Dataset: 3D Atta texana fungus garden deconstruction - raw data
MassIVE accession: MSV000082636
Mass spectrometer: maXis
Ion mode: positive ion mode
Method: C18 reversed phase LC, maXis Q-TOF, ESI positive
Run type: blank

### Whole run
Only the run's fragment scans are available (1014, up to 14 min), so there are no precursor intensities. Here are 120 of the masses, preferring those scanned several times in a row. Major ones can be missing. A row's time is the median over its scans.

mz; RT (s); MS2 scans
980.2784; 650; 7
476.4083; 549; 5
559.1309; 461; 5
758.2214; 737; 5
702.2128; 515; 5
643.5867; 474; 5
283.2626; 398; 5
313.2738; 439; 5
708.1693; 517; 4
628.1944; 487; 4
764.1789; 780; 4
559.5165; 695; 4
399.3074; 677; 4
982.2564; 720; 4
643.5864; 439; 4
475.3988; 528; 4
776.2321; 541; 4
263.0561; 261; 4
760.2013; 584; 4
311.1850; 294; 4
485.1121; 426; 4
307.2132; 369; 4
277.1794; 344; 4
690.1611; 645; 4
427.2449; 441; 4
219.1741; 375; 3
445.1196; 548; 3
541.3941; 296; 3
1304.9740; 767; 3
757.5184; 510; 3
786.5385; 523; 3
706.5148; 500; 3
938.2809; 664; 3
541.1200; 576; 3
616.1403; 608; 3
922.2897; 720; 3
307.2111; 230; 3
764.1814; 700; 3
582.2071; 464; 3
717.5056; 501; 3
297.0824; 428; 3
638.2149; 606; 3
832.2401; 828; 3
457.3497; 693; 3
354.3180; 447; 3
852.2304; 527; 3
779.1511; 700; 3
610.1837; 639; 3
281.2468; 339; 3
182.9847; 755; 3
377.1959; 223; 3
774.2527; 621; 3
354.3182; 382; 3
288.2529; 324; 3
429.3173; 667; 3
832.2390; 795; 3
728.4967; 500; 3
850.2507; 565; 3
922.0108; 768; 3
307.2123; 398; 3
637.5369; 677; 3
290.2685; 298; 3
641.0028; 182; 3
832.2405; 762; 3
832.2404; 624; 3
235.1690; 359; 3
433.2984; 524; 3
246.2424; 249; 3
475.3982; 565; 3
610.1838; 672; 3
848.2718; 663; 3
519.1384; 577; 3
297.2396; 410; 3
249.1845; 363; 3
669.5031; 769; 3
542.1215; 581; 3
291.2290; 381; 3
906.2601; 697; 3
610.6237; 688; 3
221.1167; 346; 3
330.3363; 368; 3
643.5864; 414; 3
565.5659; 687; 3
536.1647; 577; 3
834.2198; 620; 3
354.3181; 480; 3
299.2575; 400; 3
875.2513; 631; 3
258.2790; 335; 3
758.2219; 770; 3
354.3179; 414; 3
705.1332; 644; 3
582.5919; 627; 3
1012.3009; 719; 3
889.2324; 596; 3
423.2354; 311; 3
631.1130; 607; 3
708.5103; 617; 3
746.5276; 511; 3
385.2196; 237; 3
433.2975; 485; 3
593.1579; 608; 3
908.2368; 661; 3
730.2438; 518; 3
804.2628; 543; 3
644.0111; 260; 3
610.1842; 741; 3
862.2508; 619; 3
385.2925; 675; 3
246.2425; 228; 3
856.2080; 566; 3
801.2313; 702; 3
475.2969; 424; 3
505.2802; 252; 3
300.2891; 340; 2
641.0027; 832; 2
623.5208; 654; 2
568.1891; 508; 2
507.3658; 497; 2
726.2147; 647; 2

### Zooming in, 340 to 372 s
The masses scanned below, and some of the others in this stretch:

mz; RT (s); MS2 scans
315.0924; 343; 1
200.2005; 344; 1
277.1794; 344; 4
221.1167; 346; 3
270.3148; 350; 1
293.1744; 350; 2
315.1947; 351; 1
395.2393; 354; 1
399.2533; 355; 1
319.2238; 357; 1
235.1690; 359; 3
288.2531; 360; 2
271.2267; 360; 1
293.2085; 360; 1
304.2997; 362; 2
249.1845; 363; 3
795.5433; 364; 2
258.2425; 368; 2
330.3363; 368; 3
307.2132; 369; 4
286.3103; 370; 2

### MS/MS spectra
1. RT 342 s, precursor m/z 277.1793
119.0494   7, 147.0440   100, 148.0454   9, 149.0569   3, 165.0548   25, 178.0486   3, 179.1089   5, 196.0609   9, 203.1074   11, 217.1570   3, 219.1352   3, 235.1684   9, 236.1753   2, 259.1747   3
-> C17H25O3+; most likely C17H24O3 as [M+H]+. No structure assigned. Class: Cinnamic acids and derivatives.
Possible structures for C17H24O3 [M+H]+ (probability): 3,5-Di-tert-butyl-4-hydroxycinnamic acid, (E)-, CC(C)(C)c1cc(C=CC(=O)O)cc(C(C)(C)C)c1O: 0.48 | butyl 3-(4-butoxyphenyl)prop-2-enoate, CCCCOC(=O)C=Cc1ccc(OCCCC)cc1: 0.06 | other: 0.46
Peak assignments: 119.0494 C8H7O+ | 147.0440 C9H7O2+ | 165.0548 C9H9O3+ | 203.1074 C13H15O2+ (C4H10O lost) | 235.1684 C15H23O2+ (C2H2O lost)

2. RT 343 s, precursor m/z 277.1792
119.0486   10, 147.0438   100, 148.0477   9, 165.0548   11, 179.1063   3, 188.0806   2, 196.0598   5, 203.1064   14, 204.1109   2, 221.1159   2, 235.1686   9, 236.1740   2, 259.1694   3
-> Ion formula C17H25O3+; adduct and structure open. Class: Cinnamic acids and derivatives.
Peak assignments: 119.0486 C8H7O+ | 147.0438 C9H7O2+ | 165.0548 C9H9O3+ | 203.1064 C13H15O2+ (C4H10O lost) | 235.1686 C15H23O2+ (C2H2O lost)

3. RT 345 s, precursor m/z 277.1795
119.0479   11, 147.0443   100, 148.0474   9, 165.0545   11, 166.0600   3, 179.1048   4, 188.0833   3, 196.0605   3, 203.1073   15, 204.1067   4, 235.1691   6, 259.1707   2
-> C17H25O3+; most likely C17H24O3 as [M+H]+. No structure assigned. Class: Cinnamic acids and derivatives.
Possible structures for C17H24O3 [M+H]+ (probability): 3,5-Di-tert-butyl-4-hydroxycinnamic acid, (E)-, CC(C)(C)c1cc(C=CC(=O)O)cc(C(C)(C)C)c1O: 0.48 | butyl 3-(4-butoxyphenyl)prop-2-enoate, CCCCOC(=O)C=Cc1ccc(OCCCC)cc1: 0.06 | other: 0.46
Peak assignments: 147.0443 C9H7O2+ | 165.0545 C9H9O3+ | 203.1073 C13H15O2+ (C4H10O lost) | 235.1691 C15H23O2+ (C2H2O lost)

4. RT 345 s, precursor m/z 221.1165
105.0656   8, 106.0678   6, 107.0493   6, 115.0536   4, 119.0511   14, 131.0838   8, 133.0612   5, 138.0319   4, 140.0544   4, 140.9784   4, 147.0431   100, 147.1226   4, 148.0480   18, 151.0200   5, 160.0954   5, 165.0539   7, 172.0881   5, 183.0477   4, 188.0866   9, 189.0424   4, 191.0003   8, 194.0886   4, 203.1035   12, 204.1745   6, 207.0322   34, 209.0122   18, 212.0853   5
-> Ion formula C13H17O3+; adduct and structure open.
Peak assignments: 107.0493 C7H7O+ | 115.0536 C9H7+ | 147.0431 C9H7O2+ (C4H10O lost) | 165.0539 C9H9O3+ (C4H8 lost)

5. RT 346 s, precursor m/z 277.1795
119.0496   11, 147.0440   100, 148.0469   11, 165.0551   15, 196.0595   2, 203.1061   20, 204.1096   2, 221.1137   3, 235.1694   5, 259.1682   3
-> Ion formula C17H25O3+; adduct and structure open. Class: Cinnamic acids and derivatives.
Peak assignments: 119.0496 C8H7O+ | 147.0440 C9H7O2+ | 165.0551 C9H9O3+ | 203.1061 C13H15O2+ (C4H10O lost) | 235.1694 C15H23O2+ (C2H2O lost)

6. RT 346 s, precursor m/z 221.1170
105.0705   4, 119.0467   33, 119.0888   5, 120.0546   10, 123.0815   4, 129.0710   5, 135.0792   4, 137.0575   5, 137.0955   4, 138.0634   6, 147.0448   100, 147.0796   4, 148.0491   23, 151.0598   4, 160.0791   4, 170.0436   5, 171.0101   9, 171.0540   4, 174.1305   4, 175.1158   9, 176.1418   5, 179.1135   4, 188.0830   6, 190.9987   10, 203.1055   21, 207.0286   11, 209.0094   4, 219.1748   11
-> C13H17O3+; most likely C13H16O3 as [M+H]+. No structure assigned.
Peak assignments: 147.0448 C9H7O2+ (C4H10O lost) | 147.0796 C10H11O+ (C3H6O2 lost) | 203.1055 C13H15O2+ (H2O lost)

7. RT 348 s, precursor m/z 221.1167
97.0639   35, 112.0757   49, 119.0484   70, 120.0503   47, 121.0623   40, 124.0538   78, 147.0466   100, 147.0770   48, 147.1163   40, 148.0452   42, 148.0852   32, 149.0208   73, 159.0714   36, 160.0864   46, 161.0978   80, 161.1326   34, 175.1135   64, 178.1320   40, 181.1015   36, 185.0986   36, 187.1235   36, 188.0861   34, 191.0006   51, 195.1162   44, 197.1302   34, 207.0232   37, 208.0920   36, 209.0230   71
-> Ion formula probably C13H17O3+. Some main peaks are unassigned, so the spectrum may be mixed.

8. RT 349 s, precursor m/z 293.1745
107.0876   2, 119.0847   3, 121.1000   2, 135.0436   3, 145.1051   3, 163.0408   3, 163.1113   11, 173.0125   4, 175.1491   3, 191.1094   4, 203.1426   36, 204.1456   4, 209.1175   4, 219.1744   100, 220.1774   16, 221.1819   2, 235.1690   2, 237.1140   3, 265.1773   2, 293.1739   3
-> Ion formula probably C17H25O4+.
Peak assignments: 163.1113 C11H15O+ | 203.1426 C14H19O+ (C3H6O3 lost) | 209.1175 C12H17O3+ (C5H8O lost) | 219.1744 C15H23O+ (C2H2O3 lost) | 293.1739 precursor

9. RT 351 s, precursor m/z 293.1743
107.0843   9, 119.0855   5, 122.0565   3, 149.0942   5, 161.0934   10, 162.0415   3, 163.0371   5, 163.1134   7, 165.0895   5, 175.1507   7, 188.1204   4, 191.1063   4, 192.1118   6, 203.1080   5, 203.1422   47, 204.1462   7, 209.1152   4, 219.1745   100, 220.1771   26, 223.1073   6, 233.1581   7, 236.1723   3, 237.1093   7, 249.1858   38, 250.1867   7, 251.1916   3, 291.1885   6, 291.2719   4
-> Ion formula probably C17H25O4+.
Peak assignments: 119.0855 C9H11+ | 191.1063 C12H15O2+ | 203.1422 C14H19O+ (C3H6O3 lost) | 219.1745 C15H23O+ (C2H2O3 lost) | 249.1858 C16H25O2+ (CO2 lost)

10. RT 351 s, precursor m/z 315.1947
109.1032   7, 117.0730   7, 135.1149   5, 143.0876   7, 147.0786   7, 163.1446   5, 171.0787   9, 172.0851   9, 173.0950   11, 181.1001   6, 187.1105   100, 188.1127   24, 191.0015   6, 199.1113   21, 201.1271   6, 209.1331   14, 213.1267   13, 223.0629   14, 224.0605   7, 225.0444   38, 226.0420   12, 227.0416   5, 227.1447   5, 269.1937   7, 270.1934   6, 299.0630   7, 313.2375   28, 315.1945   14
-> Ion formula C20H27O3+; adduct and structure open.

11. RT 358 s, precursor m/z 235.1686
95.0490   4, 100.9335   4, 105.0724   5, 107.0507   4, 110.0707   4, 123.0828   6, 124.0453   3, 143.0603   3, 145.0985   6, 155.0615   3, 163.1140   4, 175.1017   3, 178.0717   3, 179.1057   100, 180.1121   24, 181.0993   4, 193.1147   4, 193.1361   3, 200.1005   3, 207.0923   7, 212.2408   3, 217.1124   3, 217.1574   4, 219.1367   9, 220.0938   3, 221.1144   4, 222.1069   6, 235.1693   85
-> [M+H]+ of C15H22O2; best candidate, uncertain: 3,5-Ditert-butyl-4-hydroxybenzaldehyde, CC(C)(C)c1cc(C=O)cc(C(C)(C)C)c1O. This scan alone may not settle the call.
Possible structures for C15H22O2 [M+H]+ (probability): 3,5-Ditert-butyl-4-hydroxybenzaldehyde, CC(C)(C)c1cc(C=O)cc(C(C)(C)C)c1O: 0.68 | 3,5-Di-tert-butylsalicylaldehyde, CC(C)(C)c1cc(C=O)c(O)c(C(C)(C)C)c1: 0.17 | other: 0.15
Peak assignments: 179.1057 C11H15O2+ (C4H8 lost) | 217.1574 C15H21O+ (H2O lost) | 219.1367 C14H19O2+ (CH4 lost) | 235.1693 precursor

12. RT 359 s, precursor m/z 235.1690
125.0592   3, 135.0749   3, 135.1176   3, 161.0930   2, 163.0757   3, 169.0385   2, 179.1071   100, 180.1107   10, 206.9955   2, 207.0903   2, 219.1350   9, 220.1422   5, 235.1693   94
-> [M+H]+ of C15H22O2; best candidate, uncertain: 3,5-Ditert-butyl-4-hydroxybenzaldehyde, CC(C)(C)c1cc(C=O)cc(C(C)(C)C)c1O. This scan alone may not settle the call.
Possible structures for C15H22O2 [M+H]+ (probability): 3,5-Ditert-butyl-4-hydroxybenzaldehyde, CC(C)(C)c1cc(C=O)cc(C(C)(C)C)c1O: 0.68 | 3,5-Di-tert-butylsalicylaldehyde, CC(C)(C)c1cc(C=O)c(O)c(C(C)(C)C)c1: 0.17 | other: 0.15
Peak assignments: 179.1071 C11H15O2+ (C4H8 lost) | 235.1693 precursor

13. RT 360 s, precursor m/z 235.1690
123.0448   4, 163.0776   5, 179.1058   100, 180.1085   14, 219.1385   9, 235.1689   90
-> [M+H]+ of C15H22O2; best candidate, uncertain: 3,5-Ditert-butyl-4-hydroxybenzaldehyde, CC(C)(C)c1cc(C=O)cc(C(C)(C)C)c1O. This scan alone may not settle the call.
Possible structures for C15H22O2 [M+H]+ (probability): 3,5-Ditert-butyl-4-hydroxybenzaldehyde, CC(C)(C)c1cc(C=O)cc(C(C)(C)C)c1O: 0.68 | 3,5-Di-tert-butylsalicylaldehyde, CC(C)(C)c1cc(C=O)c(O)c(C(C)(C)C)c1: 0.17 | other: 0.15
Peak assignments: 179.1058 C11H15O2+ (C4H8 lost) | 219.1385 C14H19O2+ (CH4 lost) | 235.1689 precursor

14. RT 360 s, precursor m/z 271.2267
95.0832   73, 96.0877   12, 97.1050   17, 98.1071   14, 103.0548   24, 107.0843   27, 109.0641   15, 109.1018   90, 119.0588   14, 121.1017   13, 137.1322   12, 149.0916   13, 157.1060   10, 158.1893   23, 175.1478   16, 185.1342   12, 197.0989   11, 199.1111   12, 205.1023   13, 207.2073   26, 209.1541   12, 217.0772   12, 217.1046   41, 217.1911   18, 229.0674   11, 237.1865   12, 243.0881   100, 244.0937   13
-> Ion formula C16H31O3+; adduct and structure open. This ion alone may not settle the call.

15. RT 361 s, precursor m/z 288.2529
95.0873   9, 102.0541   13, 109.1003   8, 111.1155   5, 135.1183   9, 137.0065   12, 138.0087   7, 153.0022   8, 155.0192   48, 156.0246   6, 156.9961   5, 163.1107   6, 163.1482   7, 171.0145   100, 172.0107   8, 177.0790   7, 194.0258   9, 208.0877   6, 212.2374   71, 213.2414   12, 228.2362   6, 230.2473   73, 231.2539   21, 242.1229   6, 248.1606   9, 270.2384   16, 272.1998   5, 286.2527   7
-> Ion formula C16H34NO3+; adduct and structure open.

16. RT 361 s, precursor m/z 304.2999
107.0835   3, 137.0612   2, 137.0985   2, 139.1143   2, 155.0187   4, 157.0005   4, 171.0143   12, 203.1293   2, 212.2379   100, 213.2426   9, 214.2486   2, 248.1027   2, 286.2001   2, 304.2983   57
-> [M]+ of C21H38N; a weak lead is Benzododecinium, CCCCCCCCCCCC[N+](C)(C)Cc1ccccc1 or something close to it. Class: Benzene and substituted derivatives.
Peak assignments: 212.2379 C14H30N+ (C7H8 lost) | 304.2983 precursor

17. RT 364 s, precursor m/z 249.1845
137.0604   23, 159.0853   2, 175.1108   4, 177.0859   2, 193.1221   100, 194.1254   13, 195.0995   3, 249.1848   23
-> [M+H]+ of C16H24O2, probably 3',5'-Bis(tert-butyl)-4'-hydroxyacetophenone, CC(=O)c1cc(C(C)(C)C)c(O)c(C(C)(C)C)c1.
Possible structures for C16H24O2 [M+H]+ (probability): 3',5'-Bis(tert-butyl)-4'-hydroxyacetophenone, CC(=O)c1cc(C(C)(C)C)c(O)c(C(C)(C)C)c1: 0.86 | 1-(3,5-dibutyl-4-hydroxyphenyl)ethanone, CCCCc1cc(C(C)=O)cc(CCCC)c1O: 0.04 | other: 0.10
Peak assignments: 137.0604 C8H9O2+ | 193.1221 C12H17O2+ (*c1cc(C(C)=O)cc(C(C)(C)C)c1O) | 249.1848 precursor

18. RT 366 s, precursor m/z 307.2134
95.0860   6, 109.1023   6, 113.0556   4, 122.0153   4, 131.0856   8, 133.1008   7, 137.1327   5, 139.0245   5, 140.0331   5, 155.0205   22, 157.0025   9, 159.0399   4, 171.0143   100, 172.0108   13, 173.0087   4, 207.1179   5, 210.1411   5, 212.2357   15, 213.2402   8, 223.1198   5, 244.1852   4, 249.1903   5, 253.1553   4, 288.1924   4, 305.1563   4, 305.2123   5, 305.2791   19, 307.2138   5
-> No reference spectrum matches. No formula scored well. Low-mass fragments fit 137.1327 C10H17+, 133.1008 C10H13+, 131.0856 C10H11+, 95.0860 C7H11+.

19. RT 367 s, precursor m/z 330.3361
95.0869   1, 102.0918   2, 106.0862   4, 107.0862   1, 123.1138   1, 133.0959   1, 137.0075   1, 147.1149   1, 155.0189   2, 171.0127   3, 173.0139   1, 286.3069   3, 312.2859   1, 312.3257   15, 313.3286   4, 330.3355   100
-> Ion formula C20H44NO2+; adduct and structure open. Class: Fatty Acyls.
Peak assignments: 107.0862 C8H11+ | 312.3257 C20H42NO+ (H2O lost) | 330.3355 precursor

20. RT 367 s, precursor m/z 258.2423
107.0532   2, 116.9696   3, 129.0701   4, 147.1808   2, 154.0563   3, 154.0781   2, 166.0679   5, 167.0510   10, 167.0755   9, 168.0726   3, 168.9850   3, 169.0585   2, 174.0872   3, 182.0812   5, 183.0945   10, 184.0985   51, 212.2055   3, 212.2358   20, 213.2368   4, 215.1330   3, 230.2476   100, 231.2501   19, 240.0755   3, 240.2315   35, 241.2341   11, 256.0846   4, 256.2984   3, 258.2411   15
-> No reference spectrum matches. No formula scored well. Neutral losses: H2O to 240.2315, CO to 230.2476.

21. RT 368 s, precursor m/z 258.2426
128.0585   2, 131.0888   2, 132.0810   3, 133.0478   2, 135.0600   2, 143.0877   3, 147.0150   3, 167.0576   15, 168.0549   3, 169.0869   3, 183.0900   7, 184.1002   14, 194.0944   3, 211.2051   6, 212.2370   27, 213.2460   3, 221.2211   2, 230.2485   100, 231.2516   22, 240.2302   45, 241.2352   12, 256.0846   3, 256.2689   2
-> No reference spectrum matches. No formula scored well. Neutral losses: CO to 230.2485, CH2O2 to 212.2370.

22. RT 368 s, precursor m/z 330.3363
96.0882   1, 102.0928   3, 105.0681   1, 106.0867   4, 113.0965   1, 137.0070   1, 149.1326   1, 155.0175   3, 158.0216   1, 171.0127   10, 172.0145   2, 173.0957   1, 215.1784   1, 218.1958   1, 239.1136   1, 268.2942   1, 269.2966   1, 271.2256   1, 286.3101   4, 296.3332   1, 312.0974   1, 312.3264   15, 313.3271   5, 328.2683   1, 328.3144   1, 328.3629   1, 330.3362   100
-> Ion formula C20H44NO2+; adduct and structure open. Class: Fatty Acyls.
Peak assignments: 113.0965 C7H13O+ | 286.3101 C18H40NO+ (C2H4O lost) | 312.3264 C20H42NO+ (H2O lost) | 330.3362 precursor

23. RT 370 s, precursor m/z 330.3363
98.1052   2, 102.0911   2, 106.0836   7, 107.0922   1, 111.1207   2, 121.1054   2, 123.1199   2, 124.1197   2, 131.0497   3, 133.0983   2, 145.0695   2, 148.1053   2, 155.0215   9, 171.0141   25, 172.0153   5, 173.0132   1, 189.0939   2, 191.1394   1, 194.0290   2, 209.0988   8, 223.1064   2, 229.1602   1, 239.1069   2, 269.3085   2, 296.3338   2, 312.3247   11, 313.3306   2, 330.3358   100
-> Ion formula probably C20H44NO2+.

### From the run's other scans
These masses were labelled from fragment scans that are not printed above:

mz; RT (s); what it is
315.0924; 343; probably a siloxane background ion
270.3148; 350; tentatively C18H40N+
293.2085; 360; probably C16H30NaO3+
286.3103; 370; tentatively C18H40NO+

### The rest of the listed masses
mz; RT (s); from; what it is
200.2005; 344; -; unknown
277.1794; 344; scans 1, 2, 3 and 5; probably C17H24O3 [M+H]+
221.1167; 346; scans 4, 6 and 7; probably C13H16O3 [M+H]+
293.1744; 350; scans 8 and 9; tentatively C17H25O4+
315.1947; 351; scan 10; probably C20H27O3+
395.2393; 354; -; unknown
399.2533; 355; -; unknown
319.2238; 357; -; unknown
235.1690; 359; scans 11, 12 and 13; tentatively 3,5-Ditert-butyl-4-hydroxybenzaldehyde, C15H22O2 [M+H]+, usually a lab contaminant
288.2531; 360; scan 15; probably C16H34NO3+
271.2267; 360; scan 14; probably C16H31O3+
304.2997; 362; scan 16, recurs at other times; tentatively Benzododecinium or an isomer, C21H38N [M]+, usually a lab contaminant (perhaps background, or a peak's tail)
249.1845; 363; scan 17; likely 3',5'-Bis(tert-butyl)-4'-hydroxyacetophenone, C16H24O2 [M+H]+, usually a lab contaminant
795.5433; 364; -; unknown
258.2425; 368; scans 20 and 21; unknown
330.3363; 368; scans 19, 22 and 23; C20H44NO2+
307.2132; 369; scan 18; unknown